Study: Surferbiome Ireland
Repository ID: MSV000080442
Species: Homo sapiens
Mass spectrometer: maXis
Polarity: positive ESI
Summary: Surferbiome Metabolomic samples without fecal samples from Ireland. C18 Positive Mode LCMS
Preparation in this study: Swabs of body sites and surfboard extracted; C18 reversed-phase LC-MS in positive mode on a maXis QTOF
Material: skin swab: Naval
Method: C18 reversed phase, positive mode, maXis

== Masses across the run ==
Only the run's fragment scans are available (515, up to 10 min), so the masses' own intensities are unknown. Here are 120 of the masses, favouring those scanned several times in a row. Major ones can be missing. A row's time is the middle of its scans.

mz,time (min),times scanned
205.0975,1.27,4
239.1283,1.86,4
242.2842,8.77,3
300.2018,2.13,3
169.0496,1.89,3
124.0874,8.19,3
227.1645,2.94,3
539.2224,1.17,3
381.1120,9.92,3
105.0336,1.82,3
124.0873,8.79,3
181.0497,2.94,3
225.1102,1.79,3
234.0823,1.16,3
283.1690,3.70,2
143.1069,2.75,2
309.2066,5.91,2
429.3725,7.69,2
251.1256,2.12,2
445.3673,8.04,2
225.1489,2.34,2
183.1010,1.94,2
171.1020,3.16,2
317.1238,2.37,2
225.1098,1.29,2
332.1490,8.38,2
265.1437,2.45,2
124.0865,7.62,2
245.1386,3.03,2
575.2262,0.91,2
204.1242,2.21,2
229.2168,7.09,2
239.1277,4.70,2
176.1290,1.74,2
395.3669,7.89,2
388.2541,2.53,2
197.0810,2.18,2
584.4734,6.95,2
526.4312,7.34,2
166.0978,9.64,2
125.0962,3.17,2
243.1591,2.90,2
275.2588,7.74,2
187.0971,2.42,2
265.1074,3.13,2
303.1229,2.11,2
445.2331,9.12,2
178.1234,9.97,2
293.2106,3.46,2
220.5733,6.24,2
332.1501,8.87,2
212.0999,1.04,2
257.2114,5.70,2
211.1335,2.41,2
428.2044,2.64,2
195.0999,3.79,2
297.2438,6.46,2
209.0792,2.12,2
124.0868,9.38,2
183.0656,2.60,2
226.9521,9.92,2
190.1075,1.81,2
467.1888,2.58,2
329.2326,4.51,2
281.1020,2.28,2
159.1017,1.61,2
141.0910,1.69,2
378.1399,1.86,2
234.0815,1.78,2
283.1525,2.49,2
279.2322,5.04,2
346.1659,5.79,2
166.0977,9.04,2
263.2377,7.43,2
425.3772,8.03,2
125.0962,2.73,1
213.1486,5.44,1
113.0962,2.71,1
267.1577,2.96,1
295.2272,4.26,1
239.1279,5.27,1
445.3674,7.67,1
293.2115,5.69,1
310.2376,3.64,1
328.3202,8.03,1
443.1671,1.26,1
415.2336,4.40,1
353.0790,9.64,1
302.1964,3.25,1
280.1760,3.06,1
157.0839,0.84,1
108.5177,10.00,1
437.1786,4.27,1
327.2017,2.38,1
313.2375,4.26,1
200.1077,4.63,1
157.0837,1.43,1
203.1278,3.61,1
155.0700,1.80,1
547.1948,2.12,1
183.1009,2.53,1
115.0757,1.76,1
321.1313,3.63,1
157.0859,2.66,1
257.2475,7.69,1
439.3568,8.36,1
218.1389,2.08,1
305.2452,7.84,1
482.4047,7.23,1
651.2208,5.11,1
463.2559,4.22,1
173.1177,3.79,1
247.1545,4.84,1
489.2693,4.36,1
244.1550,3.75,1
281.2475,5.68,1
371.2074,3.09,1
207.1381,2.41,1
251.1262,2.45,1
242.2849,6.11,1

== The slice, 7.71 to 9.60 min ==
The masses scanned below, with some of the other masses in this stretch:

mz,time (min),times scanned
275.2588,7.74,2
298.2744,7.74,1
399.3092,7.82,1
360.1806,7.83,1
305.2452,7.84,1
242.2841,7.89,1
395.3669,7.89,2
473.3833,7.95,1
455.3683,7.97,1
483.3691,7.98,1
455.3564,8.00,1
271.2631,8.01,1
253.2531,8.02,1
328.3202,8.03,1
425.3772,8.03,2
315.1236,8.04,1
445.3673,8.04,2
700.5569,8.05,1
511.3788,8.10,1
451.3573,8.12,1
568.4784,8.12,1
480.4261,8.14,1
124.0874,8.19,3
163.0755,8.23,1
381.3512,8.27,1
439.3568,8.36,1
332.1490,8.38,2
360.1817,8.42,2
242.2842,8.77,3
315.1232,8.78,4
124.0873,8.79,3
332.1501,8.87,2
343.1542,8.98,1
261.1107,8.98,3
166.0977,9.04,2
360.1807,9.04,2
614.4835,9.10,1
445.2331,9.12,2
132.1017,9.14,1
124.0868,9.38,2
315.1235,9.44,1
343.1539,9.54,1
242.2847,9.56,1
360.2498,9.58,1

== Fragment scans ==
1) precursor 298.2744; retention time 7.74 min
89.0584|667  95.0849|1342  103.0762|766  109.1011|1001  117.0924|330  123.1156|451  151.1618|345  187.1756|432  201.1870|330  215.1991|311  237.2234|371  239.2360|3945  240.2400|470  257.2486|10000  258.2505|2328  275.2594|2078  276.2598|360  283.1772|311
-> The ion is C18H36NO2+. This scan alone may not settle the call. (p = 0.93).
Peak assignments:
- 95.0849 C7H11+
- 103.0762 C5H11O2+ (C13H25N lost)
- 109.1011 C8H13+ (C10H23NO2 lost)
- 239.2360 C16H31O+ (C2H5NO lost)
- 257.2486 C16H33O2+ (C2H3N lost)

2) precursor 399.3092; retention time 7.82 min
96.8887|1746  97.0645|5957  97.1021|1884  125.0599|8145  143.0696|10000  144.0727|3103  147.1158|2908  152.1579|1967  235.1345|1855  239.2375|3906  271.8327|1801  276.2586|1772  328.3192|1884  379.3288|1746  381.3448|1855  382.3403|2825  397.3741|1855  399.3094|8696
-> Ion formula probably C23H43O5+. This scan alone may not settle the call.

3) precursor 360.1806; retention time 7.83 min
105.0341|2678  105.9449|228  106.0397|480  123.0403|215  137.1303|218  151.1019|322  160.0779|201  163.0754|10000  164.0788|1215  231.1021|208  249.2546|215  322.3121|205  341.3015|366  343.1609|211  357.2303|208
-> The ion is C20H26NO5+. This scan alone may not settle the call. (p = 0.94).
Peak assignments:
- 105.0341 C7H5O+
- 163.0754 C10H11O2+ (C10H15NO3 lost)

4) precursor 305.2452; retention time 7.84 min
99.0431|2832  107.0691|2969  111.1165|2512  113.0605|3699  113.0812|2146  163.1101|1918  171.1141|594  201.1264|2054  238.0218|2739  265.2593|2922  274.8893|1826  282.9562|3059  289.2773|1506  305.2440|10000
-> The ion is C18H34NaO2+. This ion alone may not settle the call.

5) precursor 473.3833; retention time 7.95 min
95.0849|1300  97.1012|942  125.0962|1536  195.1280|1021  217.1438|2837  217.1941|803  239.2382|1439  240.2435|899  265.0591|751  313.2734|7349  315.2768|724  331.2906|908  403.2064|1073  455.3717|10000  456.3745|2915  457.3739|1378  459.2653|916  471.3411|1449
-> Ion formula probably C27H53O6+.
Peak assignments:
- 95.0849 C7H11+
- 97.1012 C7H13+
- 125.0962 C8H13O+
- 217.1438 C11H21O4+
- 217.1941 C16H25+
- 239.2382 C16H31O+
- 313.2734 C19H37O3+ (C8H16O3 lost)
- 455.3717 C27H51O5+ (H2O lost)

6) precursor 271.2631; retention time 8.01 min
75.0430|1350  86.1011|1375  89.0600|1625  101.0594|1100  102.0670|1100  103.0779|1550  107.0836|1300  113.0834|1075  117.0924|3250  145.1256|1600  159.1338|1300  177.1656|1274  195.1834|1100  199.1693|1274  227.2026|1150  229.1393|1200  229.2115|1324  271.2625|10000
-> Likely formula C17H34O2 ([M+H]+, ion C17H35O2+).

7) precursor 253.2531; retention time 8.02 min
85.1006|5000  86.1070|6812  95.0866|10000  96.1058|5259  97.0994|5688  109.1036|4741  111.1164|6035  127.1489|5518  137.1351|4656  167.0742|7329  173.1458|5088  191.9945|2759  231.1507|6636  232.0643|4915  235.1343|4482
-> Ion formula probably C17H33O+. Some main peaks are unassigned, so the spectrum may be mixed.

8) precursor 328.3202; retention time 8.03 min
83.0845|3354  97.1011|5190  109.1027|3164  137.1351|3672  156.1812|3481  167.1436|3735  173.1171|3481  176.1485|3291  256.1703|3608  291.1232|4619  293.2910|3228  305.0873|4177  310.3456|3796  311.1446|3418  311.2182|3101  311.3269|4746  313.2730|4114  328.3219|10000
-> Ion formula probably C20H42NO2+. This scan alone may not settle the call. Some main peaks are unassigned, so the spectrum may be mixed.

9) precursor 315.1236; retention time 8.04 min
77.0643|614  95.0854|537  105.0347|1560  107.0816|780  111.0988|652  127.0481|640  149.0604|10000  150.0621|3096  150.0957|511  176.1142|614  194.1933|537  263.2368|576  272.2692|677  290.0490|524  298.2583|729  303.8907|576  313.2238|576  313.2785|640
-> Likely formula C18H18O5 ([M+H]+, ion C18H19O5+). This scan alone may not settle the call. (p = 0.75).
Peak assignments:
- 95.0854 C7H11+
- 149.0604 C9H9O2+ (C9H10O3 lost)
Ranked candidates for C18H18O5 [M+H]+:
- Diethylene glycol dibenzoate, O=C(OCCOCCOC(=O)c1ccccc1)c1ccccc1: 33%
- something else: 67%

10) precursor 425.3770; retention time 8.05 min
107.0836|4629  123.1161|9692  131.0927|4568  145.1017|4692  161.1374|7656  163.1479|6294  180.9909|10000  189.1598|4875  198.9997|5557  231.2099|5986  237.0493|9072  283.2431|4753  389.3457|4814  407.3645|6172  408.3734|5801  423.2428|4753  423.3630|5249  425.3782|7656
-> Ion formula probably C30H49O+. This scan alone may not settle the call. Some main peaks are unassigned, so the spectrum may be mixed.

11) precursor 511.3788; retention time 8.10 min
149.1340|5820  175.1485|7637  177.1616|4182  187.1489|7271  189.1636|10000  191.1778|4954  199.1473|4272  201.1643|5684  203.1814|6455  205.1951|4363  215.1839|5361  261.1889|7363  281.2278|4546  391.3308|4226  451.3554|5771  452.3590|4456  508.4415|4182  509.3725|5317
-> The ion is C33H51O4+. Some main peaks are unassigned, so the spectrum may be mixed.

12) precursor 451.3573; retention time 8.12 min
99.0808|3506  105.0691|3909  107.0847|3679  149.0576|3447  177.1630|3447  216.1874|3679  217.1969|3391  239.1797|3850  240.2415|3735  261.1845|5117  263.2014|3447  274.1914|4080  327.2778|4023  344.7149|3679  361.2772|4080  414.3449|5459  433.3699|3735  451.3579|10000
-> Ion formula probably C31H47O2+. This scan alone may not settle the call.

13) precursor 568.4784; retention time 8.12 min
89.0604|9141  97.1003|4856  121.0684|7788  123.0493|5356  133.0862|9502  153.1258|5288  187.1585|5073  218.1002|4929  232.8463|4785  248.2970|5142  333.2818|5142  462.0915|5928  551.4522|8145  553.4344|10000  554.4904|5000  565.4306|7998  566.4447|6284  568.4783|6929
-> The ion is C30H66NO8+. This scan alone may not settle the call. Some main peaks are unassigned, so the spectrum may be mixed.

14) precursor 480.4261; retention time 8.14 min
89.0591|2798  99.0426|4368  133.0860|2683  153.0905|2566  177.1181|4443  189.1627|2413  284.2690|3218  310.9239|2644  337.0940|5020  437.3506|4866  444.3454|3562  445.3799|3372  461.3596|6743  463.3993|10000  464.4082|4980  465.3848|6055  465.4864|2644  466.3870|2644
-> The ion is C26H58NO6+. This scan alone may not settle the call. Some main peaks are unassigned, so the spectrum may be mixed.

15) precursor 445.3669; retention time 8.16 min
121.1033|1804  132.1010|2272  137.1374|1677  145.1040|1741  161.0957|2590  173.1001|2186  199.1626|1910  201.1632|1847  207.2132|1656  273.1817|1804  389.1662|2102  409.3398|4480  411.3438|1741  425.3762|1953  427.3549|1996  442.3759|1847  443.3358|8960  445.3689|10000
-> Ion formula probably C29H49O3+. This scan alone may not settle the call. Some main peaks are unassigned, so the spectrum may be mixed.

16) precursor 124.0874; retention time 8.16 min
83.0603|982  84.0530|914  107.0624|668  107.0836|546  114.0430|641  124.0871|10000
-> The ion is C6H10N3+.

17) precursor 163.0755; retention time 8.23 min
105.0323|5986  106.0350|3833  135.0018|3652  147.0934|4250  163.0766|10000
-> The ion is C10H11O2+. This scan alone may not settle the call.

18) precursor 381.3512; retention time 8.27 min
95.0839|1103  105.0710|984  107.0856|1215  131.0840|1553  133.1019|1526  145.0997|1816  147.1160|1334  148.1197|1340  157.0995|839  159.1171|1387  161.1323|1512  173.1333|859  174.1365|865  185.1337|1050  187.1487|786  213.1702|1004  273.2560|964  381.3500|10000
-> Ion formula probably C28H45+. This scan alone may not settle the call.

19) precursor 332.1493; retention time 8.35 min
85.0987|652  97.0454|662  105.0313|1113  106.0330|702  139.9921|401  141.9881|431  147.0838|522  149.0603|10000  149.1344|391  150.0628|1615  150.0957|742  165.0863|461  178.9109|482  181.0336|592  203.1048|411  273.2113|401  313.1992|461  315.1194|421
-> Ion formula probably C18H22NO5+. This scan alone may not settle the call. (p = 0.84).
Peak assignments:
- 149.0603 C9H9O2+ (C9H13NO3 lost)

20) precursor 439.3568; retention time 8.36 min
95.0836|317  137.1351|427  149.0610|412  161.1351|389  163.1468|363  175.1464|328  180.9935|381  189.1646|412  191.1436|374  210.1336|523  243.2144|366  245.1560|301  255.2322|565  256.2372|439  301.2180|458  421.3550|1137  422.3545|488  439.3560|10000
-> Ion formula probably C30H47O2+.

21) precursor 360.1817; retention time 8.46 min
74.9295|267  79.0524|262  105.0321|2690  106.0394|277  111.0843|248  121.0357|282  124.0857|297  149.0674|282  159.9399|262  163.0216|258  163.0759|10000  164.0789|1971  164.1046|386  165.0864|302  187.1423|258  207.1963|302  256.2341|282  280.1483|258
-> [M+NH4]+ of C20H22O5; probably Di(propylene glycol) dibenzoate, CC(COCC(C)OC(=O)c1ccccc1)OC(=O)c1ccccc1 or a near isomer. (p = 0.79). Likely class: Benzene and substituted derivatives. This scan alone may not settle the call.
Peak assignments:
- 163.0759 C10H11O2+ (C10H15NO3 lost)
Ranked candidates for C20H22O5 [M+NH4]+:
- Di(propylene glycol) dibenzoate, CC(COCC(C)OC(=O)c1ccccc1)OC(=O)c1ccccc1: 46%
- 2-(2-benzoyloxypropoxy)propyl benzoate, CC(COC(=O)c1ccccc1)OCC(C)OC(=O)c1ccccc1: 19%
- 2-(1-benzoyloxypropan-2-yloxy)propyl benzoate, CC(COC(=O)c1ccccc1)OC(C)COC(=O)c1ccccc1: 9%
- 3-(3-benzoyloxypropoxy)propyl benzoate, O=C(OCCCOCCCOC(=O)c1ccccc1)c1ccccc1: 8%
- something else: 18%

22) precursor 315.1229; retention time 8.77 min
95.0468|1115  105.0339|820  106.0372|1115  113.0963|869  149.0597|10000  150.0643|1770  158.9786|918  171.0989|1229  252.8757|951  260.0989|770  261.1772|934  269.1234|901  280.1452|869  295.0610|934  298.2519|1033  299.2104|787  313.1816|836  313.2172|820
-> Ion formula probably C18H19O5+. (p = 0.60).
Peak assignments:
- 105.0339 C7H5O+
- 113.0963 C7H13O+
- 149.0597 C9H9O2+ (C9H10O3 lost)
Ranked candidates for C18H18O5 [M+H]+:
- Diethylene glycol dibenzoate, O=C(OCCOCCOC(=O)c1ccccc1)c1ccccc1: 21%
- something else: 79%

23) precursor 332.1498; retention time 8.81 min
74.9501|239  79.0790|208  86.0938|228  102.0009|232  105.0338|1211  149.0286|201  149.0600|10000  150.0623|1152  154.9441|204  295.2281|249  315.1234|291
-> Ion formula probably C18H22NO5+. This ion alone may not settle the call. (p = 0.78).
Peak assignments:
- 105.0338 C7H5O+
- 149.0600 C9H9O2+ (C9H13NO3 lost)

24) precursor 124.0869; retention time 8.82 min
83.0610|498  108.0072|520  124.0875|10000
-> The ion is C6H10N3+. This scan alone may not settle the call.

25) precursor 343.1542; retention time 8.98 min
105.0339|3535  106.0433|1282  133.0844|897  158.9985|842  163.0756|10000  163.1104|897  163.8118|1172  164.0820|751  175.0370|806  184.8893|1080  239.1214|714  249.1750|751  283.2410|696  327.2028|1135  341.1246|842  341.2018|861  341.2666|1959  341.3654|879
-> Likely Di(propylene glycol) dibenzoate, CC(COCC(C)OC(=O)c1ccccc1)OC(=O)c1ccccc1 (C20H22O5, [M+H]+). (p = 0.72).
Peak assignments:
- 105.0339 C7H5O+ benzoyl
- 163.0756 C10H11O2+ (*CC(C)OC(=O)c1ccccc1)
Ranked candidates for C20H22O5 [M+H]+:
- Di(propylene glycol) dibenzoate, CC(COCC(C)OC(=O)c1ccccc1)OC(=O)c1ccccc1: 72%
- 2-(2-benzoyloxypropoxy)propyl benzoate, CC(COC(=O)c1ccccc1)OCC(C)OC(=O)c1ccccc1: 11%
- 3-(3-benzoyloxypropoxy)propyl benzoate, O=C(OCCCOCCCOC(=O)c1ccccc1)c1ccccc1: 7%
- 3-(2-benzoyloxypropoxy)propyl benzoate, CC(COCCCOC(=O)c1ccccc1)OC(=O)c1ccccc1: 5%
- something else: 5%

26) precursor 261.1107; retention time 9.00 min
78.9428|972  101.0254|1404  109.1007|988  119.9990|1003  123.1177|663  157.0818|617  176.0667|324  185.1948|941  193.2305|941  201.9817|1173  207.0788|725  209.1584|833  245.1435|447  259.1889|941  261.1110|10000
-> Losses from the precursor: 3 H2O to 207.0788. Small ions: 123.1177 C9H15+, 109.1007 C8H13+.

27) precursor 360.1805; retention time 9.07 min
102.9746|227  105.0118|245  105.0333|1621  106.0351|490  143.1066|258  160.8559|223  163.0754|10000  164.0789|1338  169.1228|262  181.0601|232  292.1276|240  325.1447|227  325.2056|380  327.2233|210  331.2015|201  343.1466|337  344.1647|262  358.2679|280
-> Tentatively Di(propylene glycol) dibenzoate, CC(COCC(C)OC(=O)c1ccccc1)OC(=O)c1ccccc1 (C20H22O5, [M+NH4]+). (p = 0.56). Likely class: Benzene and substituted derivatives. This scan alone may not settle the call.
Peak assignments:
- 105.0333 C7H5O+
- 163.0754 C10H11O2+ (C10H15NO3 lost)
Ranked candidates for C20H22O5 [M+NH4]+:
- Di(propylene glycol) dibenzoate, CC(COCC(C)OC(=O)c1ccccc1)OC(=O)c1ccccc1: 56%
- 2-(2-benzoyloxypropoxy)propyl benzoate, CC(COC(=O)c1ccccc1)OCC(C)OC(=O)c1ccccc1: 10%
- 2-(1-benzoyloxypropan-2-yloxy)propyl benzoate, CC(COC(=O)c1ccccc1)OC(C)COC(=O)c1ccccc1: 5%
- 3-(3-benzoyloxypropoxy)propyl benzoate, O=C(OCCCOCCCOC(=O)c1ccccc1)c1ccccc1: 4%
- something else: 25%

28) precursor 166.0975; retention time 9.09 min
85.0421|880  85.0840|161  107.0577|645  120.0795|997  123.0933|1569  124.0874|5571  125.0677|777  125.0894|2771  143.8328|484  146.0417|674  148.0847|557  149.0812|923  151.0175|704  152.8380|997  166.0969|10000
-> Ion formula probably C8H12N3O+.

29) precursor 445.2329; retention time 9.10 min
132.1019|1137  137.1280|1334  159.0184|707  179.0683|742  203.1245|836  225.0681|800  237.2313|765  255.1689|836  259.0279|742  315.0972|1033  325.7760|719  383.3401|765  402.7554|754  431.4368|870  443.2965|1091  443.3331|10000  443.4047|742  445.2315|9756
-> Ion formula probably C20H39NaO7P+. This spectrum alone may not be enough to confirm it.

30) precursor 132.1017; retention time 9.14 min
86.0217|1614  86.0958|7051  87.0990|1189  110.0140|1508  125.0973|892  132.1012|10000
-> Likely formula C6H13NO2 ([M+H]+, ion C6H14NO2+). (p = 0.86). Likely class: Carboxylic acids and derivatives.
Peak assignments:
- 86.0958 C5H12N+ (CH2O2 lost)
- 132.1012 precursor
Ranked candidates for C6H13NO2 [M+H]+:
- Leucine, CC(C)CC(N)C(=O)O: 34%
- something else: 66%

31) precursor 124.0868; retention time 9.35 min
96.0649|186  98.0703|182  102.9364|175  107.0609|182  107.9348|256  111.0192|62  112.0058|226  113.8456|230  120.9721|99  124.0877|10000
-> Ion formula probably C6H10N3+.

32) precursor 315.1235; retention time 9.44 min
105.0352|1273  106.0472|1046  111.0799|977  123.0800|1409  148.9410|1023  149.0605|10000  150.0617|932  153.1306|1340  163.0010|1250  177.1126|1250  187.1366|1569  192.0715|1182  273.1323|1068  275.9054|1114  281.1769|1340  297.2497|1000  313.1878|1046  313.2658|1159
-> Likely formula C18H18O5 ([M+H]+, ion C18H19O5+).

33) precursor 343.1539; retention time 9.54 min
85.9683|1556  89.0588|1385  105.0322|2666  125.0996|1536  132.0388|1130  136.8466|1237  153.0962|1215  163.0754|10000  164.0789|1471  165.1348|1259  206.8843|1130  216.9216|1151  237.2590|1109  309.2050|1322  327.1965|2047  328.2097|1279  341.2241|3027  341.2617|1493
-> [M+H]+ of C20H22O5; probably Di(propylene glycol) dibenzoate, CC(COCC(C)OC(=O)c1ccccc1)OC(=O)c1ccccc1 or a near isomer. Some main peaks are unassigned, so the spectrum may be mixed.

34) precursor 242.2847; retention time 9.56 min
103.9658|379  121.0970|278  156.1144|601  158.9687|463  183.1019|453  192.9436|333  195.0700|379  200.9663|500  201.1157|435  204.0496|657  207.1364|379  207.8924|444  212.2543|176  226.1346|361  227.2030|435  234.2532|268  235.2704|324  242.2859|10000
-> Ion formula probably C16H36N+.

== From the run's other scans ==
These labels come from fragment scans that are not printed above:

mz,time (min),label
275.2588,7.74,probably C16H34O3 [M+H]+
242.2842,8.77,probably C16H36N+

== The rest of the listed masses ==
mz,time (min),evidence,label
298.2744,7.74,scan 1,probably C18H36NO2+
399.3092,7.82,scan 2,tentatively C23H43O5+
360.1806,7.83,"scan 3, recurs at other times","probably C20H26NO5+ (perhaps background, or a peak's tail)"
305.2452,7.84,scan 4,probably C18H34NaO2+
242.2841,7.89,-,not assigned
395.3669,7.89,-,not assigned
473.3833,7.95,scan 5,tentatively C27H53O6+
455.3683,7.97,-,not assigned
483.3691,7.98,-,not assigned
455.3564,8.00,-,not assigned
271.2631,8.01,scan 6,probably C17H34O2 [M+H]+
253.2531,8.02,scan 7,tentatively C17H33O+ (the spectrum may be mixed)
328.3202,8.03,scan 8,tentatively C20H42NO2+ (the spectrum may be mixed)
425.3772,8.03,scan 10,tentatively C30H49O+ (the spectrum may be mixed)
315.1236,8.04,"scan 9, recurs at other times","probably C18H18O5 [M+H]+ (perhaps background, or a peak's tail)"
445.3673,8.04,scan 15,tentatively C29H49O3+ (the spectrum may be mixed)
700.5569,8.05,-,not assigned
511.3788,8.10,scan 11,probably C33H51O4+ (the spectrum may be mixed)
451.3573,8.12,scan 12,tentatively C31H47O2+
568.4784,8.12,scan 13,probably C30H66NO8+ (the spectrum may be mixed)
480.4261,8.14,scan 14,probably C26H58NO6+ (the spectrum may be mixed)
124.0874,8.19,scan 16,probably C6H10N3+
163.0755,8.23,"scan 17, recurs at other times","probably C10H11O2+ (perhaps background, or a peak's tail)"
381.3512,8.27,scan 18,tentatively C28H45+
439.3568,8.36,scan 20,tentatively C30H47O2+
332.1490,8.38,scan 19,tentatively C18H22NO5+
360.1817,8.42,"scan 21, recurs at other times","likely Di(propylene glycol) dibenzoate or an isomer, C20H22O5 [M+NH4]+, usually a lab contaminant (perhaps background, or a peak's tail)"
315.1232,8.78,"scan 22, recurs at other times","tentatively C18H19O5+ (perhaps background, or a peak's tail)"
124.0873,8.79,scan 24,probably C6H10N3+
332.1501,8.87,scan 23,tentatively C18H22NO5+
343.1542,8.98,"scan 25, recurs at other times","likely Di(propylene glycol) dibenzoate, C20H22O5 [M+H]+, usually a lab contaminant (perhaps background, or a peak's tail)"
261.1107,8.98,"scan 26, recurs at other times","not assigned (perhaps background, or a peak's tail)"
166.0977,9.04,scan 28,tentatively C8H12N3O+
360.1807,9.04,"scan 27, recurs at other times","tentatively Di(propylene glycol) dibenzoate, C20H22O5 [M+NH4]+, usually a lab contaminant (perhaps background, or a peak's tail)"
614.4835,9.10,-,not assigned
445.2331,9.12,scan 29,tentatively C20H39NaO7P+
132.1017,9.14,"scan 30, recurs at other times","probably C6H13NO2 [M+H]+ (perhaps background, or a peak's tail)"
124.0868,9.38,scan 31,tentatively C6H10N3+
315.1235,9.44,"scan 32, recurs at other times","probably C18H18O5 [M+H]+ (perhaps background, or a peak's tail)"
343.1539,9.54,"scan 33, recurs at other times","likely Di(propylene glycol) dibenzoate or an isomer, C20H22O5 [M+H]+ (the spectrum may be mixed), usually a lab contaminant (perhaps background, or a peak's tail)"
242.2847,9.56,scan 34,tentatively C16H36N+
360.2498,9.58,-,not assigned